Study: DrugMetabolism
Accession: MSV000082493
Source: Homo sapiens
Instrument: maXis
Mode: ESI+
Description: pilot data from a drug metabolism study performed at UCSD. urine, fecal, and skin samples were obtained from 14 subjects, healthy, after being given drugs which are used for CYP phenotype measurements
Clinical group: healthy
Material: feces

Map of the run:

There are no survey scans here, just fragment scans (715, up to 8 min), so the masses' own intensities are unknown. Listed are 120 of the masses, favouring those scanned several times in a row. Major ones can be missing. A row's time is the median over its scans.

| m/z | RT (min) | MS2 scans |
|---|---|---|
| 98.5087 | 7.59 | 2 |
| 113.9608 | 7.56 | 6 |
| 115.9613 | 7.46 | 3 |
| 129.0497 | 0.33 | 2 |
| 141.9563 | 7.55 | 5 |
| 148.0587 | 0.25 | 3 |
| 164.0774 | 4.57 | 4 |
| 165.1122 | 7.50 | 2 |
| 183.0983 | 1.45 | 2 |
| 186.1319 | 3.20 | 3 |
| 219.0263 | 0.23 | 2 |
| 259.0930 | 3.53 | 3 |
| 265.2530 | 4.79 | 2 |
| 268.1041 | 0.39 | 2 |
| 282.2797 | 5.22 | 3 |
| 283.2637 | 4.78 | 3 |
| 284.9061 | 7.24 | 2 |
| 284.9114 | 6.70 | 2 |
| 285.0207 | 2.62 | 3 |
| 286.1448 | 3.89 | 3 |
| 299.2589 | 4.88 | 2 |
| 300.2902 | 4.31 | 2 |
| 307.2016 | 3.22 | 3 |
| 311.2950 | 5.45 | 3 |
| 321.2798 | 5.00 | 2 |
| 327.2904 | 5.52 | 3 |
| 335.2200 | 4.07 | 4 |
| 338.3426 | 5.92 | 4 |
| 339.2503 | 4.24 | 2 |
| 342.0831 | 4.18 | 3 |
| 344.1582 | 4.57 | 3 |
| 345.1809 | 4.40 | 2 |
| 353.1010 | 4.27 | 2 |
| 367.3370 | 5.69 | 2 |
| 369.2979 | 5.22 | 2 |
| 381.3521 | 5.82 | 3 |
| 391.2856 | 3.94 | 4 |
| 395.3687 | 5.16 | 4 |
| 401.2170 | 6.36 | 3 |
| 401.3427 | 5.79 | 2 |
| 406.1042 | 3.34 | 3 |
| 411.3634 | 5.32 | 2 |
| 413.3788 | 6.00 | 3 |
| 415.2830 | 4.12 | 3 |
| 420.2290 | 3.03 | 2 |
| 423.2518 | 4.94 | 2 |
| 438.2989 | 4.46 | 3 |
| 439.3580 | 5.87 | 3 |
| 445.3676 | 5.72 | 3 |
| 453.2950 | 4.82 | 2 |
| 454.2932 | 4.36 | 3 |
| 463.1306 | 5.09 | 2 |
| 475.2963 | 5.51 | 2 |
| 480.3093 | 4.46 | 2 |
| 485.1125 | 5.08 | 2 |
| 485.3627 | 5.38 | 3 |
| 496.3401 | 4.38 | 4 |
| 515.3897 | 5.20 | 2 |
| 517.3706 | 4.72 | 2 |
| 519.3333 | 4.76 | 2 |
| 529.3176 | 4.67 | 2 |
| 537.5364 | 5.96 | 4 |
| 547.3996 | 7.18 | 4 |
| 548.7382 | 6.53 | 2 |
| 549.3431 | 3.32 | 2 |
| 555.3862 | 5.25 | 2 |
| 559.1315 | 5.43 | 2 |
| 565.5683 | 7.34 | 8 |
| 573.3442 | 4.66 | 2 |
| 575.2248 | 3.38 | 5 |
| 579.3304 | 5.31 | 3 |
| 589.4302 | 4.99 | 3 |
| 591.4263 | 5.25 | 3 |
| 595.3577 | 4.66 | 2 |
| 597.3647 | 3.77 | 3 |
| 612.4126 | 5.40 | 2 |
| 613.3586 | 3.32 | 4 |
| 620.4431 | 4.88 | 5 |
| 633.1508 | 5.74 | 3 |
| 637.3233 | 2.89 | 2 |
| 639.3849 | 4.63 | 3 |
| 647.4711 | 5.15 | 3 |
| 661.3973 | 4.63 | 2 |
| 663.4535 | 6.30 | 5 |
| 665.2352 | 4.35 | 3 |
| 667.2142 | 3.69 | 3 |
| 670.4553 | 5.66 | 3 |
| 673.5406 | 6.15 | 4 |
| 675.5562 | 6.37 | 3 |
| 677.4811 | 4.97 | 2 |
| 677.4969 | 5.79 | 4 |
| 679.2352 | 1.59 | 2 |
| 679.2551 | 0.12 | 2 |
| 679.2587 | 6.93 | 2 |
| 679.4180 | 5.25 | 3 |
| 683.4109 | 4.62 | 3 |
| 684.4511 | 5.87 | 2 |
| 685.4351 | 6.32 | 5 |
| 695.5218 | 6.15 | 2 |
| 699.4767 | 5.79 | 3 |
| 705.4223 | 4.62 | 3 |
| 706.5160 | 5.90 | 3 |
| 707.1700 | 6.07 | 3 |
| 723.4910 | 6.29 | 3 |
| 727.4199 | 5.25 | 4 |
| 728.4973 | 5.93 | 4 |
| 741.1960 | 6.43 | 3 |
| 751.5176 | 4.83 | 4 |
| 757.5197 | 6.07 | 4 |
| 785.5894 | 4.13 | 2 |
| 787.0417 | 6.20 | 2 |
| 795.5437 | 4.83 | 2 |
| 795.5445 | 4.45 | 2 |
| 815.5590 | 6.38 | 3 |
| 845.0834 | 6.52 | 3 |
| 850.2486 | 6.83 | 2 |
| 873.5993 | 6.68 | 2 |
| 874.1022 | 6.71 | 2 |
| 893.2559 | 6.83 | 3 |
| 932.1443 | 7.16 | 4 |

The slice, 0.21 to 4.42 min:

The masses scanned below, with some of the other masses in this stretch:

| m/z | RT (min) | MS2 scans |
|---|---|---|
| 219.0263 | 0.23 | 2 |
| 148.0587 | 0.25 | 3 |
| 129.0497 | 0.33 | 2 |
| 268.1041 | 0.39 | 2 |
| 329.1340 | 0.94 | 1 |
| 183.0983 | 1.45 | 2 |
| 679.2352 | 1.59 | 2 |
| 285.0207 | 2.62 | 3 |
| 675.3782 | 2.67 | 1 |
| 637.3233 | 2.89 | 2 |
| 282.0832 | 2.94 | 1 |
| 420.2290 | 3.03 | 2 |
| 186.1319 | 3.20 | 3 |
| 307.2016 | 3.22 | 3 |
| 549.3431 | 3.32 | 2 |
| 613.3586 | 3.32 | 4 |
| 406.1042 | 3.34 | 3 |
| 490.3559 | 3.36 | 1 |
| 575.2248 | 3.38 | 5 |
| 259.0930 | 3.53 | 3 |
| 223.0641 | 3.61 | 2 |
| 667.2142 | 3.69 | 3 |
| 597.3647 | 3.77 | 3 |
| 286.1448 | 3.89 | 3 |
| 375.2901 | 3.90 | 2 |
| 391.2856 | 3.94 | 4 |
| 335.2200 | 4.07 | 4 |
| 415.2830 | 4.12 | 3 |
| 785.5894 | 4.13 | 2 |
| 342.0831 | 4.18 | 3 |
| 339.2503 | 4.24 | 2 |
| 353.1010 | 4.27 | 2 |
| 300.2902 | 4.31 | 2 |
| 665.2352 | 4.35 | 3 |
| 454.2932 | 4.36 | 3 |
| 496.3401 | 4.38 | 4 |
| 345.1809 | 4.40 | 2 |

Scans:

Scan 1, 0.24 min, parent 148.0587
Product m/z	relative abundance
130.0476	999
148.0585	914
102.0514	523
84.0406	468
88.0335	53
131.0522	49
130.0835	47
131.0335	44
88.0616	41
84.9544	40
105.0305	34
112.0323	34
Neutral formula C5H9NO4 ([M+H]+); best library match glutamic acid, SMILES NC(CCC(=O)O)C(=O)O. (Carboxylic acids and derivatives).
Annotated peaks: 148.0585 = C5H10NO4+ (precursor) | 131.0335 = C5H7O4+ (loss of NH3) | 130.0476 = C5H8NO3+ (loss of H2O)

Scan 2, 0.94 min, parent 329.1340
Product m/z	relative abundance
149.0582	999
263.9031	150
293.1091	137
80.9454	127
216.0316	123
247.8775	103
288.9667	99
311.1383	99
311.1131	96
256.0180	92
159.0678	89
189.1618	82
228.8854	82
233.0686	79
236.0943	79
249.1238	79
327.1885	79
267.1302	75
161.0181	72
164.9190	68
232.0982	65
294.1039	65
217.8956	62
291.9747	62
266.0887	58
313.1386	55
Ion formula probably C14H21N2O7+. This ion alone may not settle the call. (p = 0.54).
Annotated peaks: 293.1091 = C14H17N2O5+ (loss of 2 H2O) | 249.1238 = C13H17N2O3+ (loss of CH4O4) | 232.0982 = C13H14NO3+ | 161.0181 = C4H5N2O5+ | 149.0582 = C9H9O2+

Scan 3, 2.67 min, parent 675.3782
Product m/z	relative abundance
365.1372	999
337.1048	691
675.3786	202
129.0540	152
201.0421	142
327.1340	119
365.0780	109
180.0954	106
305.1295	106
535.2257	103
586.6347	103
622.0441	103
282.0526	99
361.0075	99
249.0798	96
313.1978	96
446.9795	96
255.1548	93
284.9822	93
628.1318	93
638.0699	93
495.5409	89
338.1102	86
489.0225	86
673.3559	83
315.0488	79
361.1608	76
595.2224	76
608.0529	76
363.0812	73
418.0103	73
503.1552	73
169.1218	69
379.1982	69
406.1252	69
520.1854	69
Ion formula probably C30H59O16+. This ion alone may not settle the call. (p = 0.73).
Annotated peaks: 675.3786 = C30H59O16+ (precursor) | 535.2257 = C20H39O16+ | 379.1982 = C17H31O9+ | 365.1372 = C22H21O5+ | 337.1048 = C20H17O5+ | 327.1340 = C23H19O2+ | 315.0488 = C16H11O7+ | 313.1978 = C17H29O5+ | 305.1295 = C24H17+ | 169.1218 = C10H17O2+ | 129.0540 = C6H9O3+

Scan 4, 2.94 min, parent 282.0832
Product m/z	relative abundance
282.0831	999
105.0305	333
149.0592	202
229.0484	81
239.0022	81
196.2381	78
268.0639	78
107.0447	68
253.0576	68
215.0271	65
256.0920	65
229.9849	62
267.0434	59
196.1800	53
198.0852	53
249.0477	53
Not annotated.

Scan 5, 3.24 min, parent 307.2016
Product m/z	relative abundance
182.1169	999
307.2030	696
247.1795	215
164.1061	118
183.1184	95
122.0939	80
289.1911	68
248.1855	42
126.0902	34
Ion formula probably C17H27N2O3+. (p = 0.84).
Annotated peaks: 307.2030 = C17H27N2O3+ (precursor) | 289.1911 = C17H25N2O2+ (loss of H2O) | 247.1795 = C15H23N2O+ (loss of C2H4O2) | 182.1169 = C10H16NO2+ | 164.1061 = C10H14NO+

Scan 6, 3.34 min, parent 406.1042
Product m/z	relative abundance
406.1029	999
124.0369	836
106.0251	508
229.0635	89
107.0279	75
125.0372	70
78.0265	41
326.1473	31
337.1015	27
Best formula C16H18F3N3O4S as [M+H]+; not identified further.
Annotated peaks: 406.1029 = C16H19F3N3O4S+ (precursor) | 124.0369 = C4H5F3N+

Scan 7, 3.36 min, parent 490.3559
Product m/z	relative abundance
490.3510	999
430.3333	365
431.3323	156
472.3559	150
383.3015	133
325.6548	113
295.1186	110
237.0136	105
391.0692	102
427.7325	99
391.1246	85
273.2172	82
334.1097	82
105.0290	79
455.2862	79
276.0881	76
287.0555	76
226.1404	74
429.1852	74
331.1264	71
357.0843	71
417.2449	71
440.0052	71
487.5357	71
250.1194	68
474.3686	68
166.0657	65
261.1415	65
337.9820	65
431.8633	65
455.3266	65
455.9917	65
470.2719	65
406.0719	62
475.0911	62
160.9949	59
The ion is C29H48NO5+. A better scan would help confirm this.

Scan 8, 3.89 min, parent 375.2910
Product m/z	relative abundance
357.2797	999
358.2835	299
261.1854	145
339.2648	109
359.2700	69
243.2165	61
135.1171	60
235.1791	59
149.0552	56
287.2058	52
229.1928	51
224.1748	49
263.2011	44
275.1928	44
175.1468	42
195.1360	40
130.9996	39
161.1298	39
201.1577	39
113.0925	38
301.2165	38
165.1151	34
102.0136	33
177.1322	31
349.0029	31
The ion is C24H39O3+. (p = 0.97). Class: Steroids and steroid derivatives.
Annotated peaks: 357.2797 = C24H37O2+ (loss of H2O) | 339.2648 = C24H35O+ (loss of 2 H2O) | 263.2011 = C17H27O2+ | 261.1854 = C17H25O2+ | 229.1928 = C17H25+ | 175.1468 = C13H19+ | 135.1171 = C10H15+

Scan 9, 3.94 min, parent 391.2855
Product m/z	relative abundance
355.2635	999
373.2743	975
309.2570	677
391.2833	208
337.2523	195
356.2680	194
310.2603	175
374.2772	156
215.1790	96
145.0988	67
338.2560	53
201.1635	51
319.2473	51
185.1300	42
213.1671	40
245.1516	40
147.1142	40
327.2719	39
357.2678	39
12-Ketolithocholic acid, C24H38O4, [M+H]+, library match (level 2). SMILES CC(CCC(=O)O)C1CCC2C3CCC4CC(O)CCC4(C)C3CC(=O)C12C Stereochemistry is not determined. Compound class: Lipids and lipid-like molecules / Steroids and steroid derivatives.
Annotated peaks: 391.2833 = C24H39O4+ (precursor) | 373.2743 = C24H37O3+ (loss of H2O) | 355.2635 = C24H35O2+ (loss of 2 H2O) | 337.2523 = C24H33O+ (loss of 3 H2O) | 309.2570 = C23H33+ | 245.1516 = C16H21O2+ | 215.1790 = C16H23+ | 201.1635 = C15H21+ | 145.0988 = C11H13+

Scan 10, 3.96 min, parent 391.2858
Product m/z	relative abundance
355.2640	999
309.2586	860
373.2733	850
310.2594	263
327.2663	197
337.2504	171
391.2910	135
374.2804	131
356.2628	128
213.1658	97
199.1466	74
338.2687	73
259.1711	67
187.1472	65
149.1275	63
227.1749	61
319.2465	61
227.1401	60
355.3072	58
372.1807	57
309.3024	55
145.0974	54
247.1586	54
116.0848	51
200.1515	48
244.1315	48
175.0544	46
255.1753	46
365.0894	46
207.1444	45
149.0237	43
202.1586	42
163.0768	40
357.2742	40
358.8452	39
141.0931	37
C24H38O4, [M+H]+: 12-Ketolithocholic acid or an isomer (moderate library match). C1C(=O)C2(C)C(C(C)CCC(=O)O)CCC2C2CCC3CC(O)CCC3(C)C12. Belongs to Steroids and steroid derivatives.
Annotated peaks: 373.2733 = C24H37O3+ (loss of H2O) | 355.2640 = C24H35O2+ (loss of 2 H2O) | 337.2504 = C24H33O+ (loss of 3 H2O) | 327.2663 = C23H35O+ (loss of CH2O2 + H2O) | 309.2586 = C23H33+ | 199.1466 = C15H19+

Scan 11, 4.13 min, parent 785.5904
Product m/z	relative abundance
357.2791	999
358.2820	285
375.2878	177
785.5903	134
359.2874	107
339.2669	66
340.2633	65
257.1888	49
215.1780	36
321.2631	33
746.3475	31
Ion C48H81O8+, likely [M+H]+ of C48H80O8; structure open. (p = 0.76). Class: Steroids and steroid derivatives.
Annotated peaks: 785.5903 = C48H81O8+ (precursor) | 375.2878 = C24H39O3+ | 357.2791 = C24H37O2+ | 339.2669 = C24H35O+ | 257.1888 = C18H25O+

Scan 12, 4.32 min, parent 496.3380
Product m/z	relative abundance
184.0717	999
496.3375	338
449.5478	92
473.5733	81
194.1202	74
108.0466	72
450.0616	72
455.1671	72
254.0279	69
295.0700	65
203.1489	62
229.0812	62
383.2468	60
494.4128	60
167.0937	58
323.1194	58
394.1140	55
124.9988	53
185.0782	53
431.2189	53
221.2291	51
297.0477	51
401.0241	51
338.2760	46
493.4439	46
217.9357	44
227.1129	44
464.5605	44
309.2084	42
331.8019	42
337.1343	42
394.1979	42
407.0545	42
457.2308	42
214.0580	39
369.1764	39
The ion is C24H51NO7P+. (p = 0.98). Class: Glycerophospholipids.
Annotated peaks: 496.3375 = C24H51NO7P+ (precursor) | 229.0812 = C7H18O6P+ | 185.0782 = C9H13O4+ | 184.0717 = C5H15NO4P+ | 124.9988 = C2H6O4P+

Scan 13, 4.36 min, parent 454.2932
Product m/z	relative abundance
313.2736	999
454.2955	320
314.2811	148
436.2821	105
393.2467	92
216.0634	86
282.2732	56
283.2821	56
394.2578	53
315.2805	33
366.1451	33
LPE 16:0, C21H44NO7P, [M+H]+; lysophosphatidylethanolamine by its class-specific fragments. The spectrum gives chain length, not branching or attachment site.
Annotated peaks: 454.2955 = C21H45NO7P+ (precursor) | 436.2821 = C21H43NO6P+ (loss of H2O) | 313.2736 = C19H37O3+

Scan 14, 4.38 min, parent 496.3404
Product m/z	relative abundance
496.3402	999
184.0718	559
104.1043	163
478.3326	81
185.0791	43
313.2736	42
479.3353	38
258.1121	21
The ion is C24H51NO7P+. (p = 0.99). Class: Glycerophospholipids.
Annotated peaks: 496.3402 = C24H51NO7P+ (precursor) | 313.2736 = C19H37O3+ | 185.0791 = C9H13O4+ | 184.0718 = C5H15NO4P+

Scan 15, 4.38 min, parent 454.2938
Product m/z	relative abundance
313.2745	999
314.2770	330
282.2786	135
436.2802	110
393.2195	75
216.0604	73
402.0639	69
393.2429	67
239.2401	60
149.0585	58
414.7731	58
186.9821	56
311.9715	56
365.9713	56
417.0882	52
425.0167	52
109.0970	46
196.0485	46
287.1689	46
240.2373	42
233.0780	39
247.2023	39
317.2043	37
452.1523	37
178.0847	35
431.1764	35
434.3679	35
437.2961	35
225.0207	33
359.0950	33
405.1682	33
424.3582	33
[M+H]+ of LPE 16:0, C21H44NO7P (rule-based lipid annotation). Branching and the place of the chain on the backbone are not determined.
Annotated peaks: 436.2802 = C21H43NO6P+ (loss of H2O) | 313.2745 = C19H37O3+ | 282.2786 = C18H36NO+ | 216.0604 = C5H15NO6P+ | 149.0585 = C9H9O2+

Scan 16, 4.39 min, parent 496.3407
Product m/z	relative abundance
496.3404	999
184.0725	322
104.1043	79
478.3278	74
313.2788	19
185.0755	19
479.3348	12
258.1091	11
The ion is C24H51NO7P+. (p = 0.99). Class: Glycerophospholipids.
Annotated peaks: 496.3404 = C24H51NO7P+ (precursor) | 478.3278 = C24H49NO6P+ (loss of H2O) | 184.0725 = C5H15NO4P+

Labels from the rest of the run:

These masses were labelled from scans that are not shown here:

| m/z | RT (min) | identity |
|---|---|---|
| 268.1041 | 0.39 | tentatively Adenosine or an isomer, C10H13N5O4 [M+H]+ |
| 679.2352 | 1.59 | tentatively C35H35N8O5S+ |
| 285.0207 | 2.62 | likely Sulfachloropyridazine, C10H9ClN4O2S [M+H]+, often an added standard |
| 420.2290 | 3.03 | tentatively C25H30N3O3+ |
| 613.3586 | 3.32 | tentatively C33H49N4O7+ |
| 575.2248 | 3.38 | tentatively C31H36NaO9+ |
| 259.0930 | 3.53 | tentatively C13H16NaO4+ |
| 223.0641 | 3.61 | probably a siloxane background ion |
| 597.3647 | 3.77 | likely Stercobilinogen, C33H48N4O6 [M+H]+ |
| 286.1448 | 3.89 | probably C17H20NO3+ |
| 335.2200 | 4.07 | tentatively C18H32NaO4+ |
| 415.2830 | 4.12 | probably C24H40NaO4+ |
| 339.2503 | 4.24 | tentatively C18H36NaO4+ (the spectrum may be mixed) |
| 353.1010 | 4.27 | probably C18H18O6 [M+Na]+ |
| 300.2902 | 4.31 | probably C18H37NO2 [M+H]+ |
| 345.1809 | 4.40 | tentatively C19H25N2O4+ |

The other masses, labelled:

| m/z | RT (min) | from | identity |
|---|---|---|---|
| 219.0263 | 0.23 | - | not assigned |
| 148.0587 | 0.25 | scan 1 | putatively glutamic acid, C5H9NO4 [M+H]+ |
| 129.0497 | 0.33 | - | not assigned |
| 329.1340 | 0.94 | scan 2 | tentatively C14H21N2O7+ |
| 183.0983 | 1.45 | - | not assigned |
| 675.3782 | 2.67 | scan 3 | tentatively C30H59O16+ |
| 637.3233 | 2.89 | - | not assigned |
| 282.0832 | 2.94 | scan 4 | not assigned |
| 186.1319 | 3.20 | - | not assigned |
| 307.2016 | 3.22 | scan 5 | tentatively C17H27N2O3+ |
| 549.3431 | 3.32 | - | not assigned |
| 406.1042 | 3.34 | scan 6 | probably C16H18F3N3O4S [M+H]+ |
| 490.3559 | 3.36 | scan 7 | probably C29H48NO5+ |
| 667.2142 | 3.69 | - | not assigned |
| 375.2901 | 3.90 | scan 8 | C24H39O3+ |
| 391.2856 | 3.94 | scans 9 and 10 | putatively 12-Ketolithocholic acid, C24H38O4 [M+H]+ |
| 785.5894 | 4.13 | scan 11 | probably C48H80O8 [M+H]+ |
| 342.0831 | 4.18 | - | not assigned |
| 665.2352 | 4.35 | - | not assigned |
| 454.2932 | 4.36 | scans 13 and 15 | LPE 16:0, C21H44NO7P [M+H]+ |
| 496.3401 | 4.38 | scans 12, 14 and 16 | C24H51NO7P+ |